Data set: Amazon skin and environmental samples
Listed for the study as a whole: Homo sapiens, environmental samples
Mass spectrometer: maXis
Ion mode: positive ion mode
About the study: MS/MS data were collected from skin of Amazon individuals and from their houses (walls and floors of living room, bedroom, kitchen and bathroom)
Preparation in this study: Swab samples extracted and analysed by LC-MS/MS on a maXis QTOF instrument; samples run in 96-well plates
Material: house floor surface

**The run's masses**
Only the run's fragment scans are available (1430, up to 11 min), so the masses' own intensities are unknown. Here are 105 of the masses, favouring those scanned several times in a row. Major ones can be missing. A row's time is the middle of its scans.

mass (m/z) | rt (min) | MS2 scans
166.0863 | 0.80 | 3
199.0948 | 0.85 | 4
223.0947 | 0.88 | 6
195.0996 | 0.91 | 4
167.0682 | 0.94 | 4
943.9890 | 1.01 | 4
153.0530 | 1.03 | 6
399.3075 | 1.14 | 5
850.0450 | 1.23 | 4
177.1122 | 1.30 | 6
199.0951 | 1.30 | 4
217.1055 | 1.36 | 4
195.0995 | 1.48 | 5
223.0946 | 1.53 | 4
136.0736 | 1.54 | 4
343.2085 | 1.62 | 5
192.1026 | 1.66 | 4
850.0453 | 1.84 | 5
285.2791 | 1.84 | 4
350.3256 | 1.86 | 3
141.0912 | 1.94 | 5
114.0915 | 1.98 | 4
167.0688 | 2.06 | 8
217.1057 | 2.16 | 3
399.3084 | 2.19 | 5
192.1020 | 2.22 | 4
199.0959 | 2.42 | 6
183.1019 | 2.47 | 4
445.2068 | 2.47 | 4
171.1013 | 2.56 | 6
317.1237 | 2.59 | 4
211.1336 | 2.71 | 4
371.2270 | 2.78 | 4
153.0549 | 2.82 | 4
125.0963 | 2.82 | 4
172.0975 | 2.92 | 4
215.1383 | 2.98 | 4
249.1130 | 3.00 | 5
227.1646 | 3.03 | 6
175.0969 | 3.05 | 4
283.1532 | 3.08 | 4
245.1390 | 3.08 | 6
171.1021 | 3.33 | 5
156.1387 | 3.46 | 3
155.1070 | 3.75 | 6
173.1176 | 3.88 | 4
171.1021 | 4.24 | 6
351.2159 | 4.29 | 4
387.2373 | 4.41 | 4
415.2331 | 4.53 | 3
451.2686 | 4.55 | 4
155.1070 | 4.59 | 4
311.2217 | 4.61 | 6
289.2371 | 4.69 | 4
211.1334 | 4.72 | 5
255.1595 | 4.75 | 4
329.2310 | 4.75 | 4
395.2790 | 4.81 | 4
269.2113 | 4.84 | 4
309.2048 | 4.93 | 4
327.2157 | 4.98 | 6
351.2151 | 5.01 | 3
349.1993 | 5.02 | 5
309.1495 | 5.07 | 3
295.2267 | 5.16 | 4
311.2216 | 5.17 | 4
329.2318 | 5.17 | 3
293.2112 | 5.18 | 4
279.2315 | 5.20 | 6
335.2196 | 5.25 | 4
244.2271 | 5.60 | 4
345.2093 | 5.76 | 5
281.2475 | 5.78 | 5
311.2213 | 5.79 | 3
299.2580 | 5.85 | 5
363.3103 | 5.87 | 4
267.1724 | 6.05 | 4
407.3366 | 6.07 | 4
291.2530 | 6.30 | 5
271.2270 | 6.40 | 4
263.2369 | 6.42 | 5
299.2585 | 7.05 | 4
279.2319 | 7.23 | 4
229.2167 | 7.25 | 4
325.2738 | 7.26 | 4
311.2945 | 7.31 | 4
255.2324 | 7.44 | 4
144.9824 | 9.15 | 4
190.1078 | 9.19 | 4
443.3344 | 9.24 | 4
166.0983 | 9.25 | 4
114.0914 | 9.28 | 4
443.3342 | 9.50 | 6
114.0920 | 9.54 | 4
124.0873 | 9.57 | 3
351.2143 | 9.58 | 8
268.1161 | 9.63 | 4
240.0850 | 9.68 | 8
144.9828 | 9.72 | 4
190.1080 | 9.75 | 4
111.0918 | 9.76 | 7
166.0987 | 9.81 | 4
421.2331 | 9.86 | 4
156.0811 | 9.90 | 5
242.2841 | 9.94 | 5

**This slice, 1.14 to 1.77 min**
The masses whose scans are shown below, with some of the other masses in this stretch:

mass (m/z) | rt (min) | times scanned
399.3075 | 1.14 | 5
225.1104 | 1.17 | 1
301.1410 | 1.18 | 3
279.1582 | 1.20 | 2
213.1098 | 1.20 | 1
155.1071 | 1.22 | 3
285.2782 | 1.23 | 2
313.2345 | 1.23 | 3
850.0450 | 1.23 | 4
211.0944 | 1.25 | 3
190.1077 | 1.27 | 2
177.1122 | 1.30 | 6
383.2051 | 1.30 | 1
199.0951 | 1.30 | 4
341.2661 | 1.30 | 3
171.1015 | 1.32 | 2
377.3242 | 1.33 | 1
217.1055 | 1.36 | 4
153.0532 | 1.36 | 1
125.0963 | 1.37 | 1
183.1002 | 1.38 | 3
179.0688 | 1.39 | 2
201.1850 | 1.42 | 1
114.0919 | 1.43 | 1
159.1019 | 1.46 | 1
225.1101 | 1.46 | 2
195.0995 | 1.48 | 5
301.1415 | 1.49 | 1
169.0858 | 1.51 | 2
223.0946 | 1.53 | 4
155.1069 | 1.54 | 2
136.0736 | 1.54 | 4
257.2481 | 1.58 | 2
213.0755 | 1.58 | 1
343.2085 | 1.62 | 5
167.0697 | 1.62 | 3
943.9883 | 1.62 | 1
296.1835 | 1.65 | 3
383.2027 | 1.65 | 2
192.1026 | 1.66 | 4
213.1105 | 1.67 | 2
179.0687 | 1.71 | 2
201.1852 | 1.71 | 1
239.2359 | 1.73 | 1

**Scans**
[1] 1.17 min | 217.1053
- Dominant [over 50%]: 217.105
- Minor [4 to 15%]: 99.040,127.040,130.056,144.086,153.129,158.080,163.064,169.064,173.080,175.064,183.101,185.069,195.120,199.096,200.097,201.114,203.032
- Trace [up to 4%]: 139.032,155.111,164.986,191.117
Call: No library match. No formula scored well.

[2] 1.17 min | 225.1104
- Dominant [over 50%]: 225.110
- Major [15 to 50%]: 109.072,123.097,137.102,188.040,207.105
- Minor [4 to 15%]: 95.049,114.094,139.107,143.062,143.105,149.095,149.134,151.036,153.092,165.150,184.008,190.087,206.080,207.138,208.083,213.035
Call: Tentative composition C10H18NaO4+. This spectrum alone may not be enough to confirm it. Much of the strong signal is not assigned to this ion.

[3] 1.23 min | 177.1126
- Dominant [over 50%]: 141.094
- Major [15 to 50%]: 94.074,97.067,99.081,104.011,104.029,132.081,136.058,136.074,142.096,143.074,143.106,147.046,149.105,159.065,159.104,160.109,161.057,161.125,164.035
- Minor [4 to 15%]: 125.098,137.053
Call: Tentative composition C8H17O4+. Much of the strong signal is not assigned to this ion.

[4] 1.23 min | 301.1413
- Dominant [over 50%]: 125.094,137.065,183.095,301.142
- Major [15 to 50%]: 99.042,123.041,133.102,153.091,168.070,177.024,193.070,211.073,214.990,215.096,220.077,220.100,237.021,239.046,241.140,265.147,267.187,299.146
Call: Tentative composition C16H22NaO4+. This scan alone may not settle the call. Much of the strong signal is not assigned to this ion.

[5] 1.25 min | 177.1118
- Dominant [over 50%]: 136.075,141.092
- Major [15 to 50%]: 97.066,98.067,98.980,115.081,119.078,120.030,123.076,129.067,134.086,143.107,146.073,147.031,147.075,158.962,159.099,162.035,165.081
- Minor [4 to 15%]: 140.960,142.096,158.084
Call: Ion formula C8H17O4+; adduct and structure open. Much of the strong signal is not assigned to this ion.

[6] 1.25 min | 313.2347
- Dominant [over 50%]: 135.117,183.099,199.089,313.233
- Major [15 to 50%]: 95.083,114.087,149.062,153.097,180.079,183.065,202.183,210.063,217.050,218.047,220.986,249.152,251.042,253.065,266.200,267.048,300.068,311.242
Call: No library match. No formula scored well.

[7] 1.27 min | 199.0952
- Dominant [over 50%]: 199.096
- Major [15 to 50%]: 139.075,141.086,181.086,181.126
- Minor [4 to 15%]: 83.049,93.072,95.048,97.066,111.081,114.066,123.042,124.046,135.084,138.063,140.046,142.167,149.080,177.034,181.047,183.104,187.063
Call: Tentative composition C10H15O4+. This scan alone may not settle the call.

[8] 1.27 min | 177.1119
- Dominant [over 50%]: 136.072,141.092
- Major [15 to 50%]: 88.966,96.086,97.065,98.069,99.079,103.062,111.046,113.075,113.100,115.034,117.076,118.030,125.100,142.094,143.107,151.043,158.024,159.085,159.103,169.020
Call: C8H17O4+; most likely C8H16O4 as [M+H]+. No structure assigned. Much of the strong signal is not assigned to this ion.

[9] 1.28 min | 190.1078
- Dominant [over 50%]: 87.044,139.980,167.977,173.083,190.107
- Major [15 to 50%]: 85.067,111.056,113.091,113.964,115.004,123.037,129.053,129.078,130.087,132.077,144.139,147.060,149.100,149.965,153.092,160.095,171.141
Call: Tentative composition C8H16NO4+. Much of the strong signal is not assigned to this ion.

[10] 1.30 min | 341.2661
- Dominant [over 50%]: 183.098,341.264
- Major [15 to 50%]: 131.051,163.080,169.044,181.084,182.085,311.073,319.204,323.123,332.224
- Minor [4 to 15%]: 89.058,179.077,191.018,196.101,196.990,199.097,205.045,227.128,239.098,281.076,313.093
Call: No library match. No formula scored well.

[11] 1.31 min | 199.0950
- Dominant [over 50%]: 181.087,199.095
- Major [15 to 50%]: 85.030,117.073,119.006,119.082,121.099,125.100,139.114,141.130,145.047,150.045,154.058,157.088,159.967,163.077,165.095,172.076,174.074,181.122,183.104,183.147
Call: Elutes with scan 8, and together they fit one molecule, C8H16O4, as [M+H]+ there and [M+Na]+ here. So this ion is probably C8H16NaO4+.

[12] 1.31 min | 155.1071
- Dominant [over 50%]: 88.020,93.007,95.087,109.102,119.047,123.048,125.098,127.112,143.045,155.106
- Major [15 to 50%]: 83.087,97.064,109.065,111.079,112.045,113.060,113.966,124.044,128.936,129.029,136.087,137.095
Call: Ion formula C9H15O2+; adduct and structure open.

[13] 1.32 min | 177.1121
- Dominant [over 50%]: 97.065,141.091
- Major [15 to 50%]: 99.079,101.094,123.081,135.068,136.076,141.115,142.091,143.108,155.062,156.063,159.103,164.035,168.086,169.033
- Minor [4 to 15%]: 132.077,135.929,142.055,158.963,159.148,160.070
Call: C8H17O4+; most likely C8H16O4 as [M+H]+. No structure assigned.

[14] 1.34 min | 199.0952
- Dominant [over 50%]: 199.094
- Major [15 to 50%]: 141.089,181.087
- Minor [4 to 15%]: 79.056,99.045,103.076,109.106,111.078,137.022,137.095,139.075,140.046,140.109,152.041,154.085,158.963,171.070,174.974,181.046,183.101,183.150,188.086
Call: Elutes with scan 8, and together they fit one molecule, C8H16O4, as [M+H]+ there and [M+Na]+ here. From this scan alone: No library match. No formula scored well. Precursor loses C2H4O2 to 139.075. Fragments with one fitting formula: 103.076 C5H11O2+, 99.045 C5H7O2+.

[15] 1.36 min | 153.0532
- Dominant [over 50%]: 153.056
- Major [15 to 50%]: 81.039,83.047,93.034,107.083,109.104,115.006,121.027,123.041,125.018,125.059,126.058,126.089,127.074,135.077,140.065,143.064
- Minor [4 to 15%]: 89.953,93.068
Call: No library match. No formula scored well. Precursor loses CO to 125.059, CH4O to 121.027. Fragments with one fitting formula: 93.034 C6H5O+.

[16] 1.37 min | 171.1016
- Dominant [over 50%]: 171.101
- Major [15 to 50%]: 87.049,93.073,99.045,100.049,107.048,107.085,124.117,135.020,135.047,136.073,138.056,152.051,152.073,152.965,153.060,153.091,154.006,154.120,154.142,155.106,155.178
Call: C9H15O3+; most likely C9H14O3 as [M+H]+. No structure assigned. Much of the strong signal is not assigned to this ion.

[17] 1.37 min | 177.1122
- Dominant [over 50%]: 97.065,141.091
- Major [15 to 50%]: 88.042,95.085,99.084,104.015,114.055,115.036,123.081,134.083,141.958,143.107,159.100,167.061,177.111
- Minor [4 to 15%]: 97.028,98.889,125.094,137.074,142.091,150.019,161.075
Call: C8H17O4+; most likely C8H16O4 as [M+H]+. No structure assigned. (p = 0.88).
Peaks:
- 177.111 C8H17O4+ precursor
- 141.091 C8H13O2+
- 123.081 C8H11O+
- 97.065 C6H9O+
- 97.028 C5H5O2+
- 95.085 C7H11+

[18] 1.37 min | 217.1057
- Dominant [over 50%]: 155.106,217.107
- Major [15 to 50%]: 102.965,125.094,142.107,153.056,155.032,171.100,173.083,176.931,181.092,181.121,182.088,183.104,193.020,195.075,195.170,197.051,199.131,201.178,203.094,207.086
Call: Tentative composition C10H17O5+. This spectrum alone may not be enough to confirm it. Much of the strong signal is not assigned to this ion.

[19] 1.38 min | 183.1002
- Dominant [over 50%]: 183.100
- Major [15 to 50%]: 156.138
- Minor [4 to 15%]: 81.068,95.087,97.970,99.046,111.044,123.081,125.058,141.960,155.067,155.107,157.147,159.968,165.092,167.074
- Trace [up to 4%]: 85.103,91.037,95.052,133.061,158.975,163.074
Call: Tentative composition C6H11N6O+. This scan alone may not settle the call.

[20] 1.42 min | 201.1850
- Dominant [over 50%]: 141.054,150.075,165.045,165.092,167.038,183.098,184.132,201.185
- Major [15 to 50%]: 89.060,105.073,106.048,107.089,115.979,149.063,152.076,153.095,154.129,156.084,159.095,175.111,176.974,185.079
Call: Tentative composition C12H25O2+. Much of the strong signal is not assigned to this ion.

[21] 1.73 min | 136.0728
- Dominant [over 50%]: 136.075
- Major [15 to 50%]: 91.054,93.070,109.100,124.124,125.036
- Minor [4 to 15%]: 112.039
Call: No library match. No formula scored well.

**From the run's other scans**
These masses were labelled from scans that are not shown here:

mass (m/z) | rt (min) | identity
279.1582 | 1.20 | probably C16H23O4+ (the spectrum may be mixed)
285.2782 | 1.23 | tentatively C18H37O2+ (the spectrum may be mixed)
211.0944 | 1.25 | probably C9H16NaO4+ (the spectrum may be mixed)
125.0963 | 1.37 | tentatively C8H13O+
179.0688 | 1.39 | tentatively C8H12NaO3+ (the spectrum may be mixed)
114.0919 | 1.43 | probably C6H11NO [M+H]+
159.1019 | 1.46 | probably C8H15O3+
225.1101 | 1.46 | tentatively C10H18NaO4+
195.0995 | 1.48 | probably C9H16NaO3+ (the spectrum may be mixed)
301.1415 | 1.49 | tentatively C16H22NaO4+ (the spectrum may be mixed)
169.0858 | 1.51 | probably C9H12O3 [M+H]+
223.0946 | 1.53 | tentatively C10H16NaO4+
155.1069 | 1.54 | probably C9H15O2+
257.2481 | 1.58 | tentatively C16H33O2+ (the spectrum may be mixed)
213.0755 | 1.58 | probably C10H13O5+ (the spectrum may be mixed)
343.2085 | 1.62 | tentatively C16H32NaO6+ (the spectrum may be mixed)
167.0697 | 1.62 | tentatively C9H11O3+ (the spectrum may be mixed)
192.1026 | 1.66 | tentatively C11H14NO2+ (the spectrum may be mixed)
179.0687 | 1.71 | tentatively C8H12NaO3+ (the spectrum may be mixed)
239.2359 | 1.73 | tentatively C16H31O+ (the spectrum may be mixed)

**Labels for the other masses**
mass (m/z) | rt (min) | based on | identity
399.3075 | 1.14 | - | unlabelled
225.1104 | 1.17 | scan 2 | tentatively C10H18NaO4+ (the spectrum may be mixed)
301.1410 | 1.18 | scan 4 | tentatively C16H22NaO4+ (the spectrum may be mixed)
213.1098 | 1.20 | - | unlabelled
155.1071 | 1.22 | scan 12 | probably C9H15O2+
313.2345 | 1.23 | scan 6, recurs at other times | unlabelled (perhaps background, or a peak's tail)
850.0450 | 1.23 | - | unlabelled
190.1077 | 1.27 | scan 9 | tentatively C8H16NO4+ (the spectrum may be mixed)
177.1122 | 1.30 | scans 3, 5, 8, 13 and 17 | probably C8H16O4 [M+H]+ (the spectrum may be mixed)
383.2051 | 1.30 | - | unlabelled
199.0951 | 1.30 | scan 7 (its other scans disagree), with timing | tentatively C10H15O4+, though it may just be [M+Na]+ of the molecule that gives 177.1122 (C8H16O4)
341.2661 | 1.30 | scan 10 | unlabelled
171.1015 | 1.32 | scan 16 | probably C9H14O3 [M+H]+ (the spectrum may be mixed)
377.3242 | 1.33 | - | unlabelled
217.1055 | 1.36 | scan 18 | tentatively C10H17O5+ (the spectrum may be mixed)
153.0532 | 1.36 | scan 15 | unlabelled
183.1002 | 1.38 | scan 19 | tentatively C6H11N6O+
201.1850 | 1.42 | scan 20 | tentatively C12H25O2+ (the spectrum may be mixed)
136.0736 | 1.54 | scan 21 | unlabelled
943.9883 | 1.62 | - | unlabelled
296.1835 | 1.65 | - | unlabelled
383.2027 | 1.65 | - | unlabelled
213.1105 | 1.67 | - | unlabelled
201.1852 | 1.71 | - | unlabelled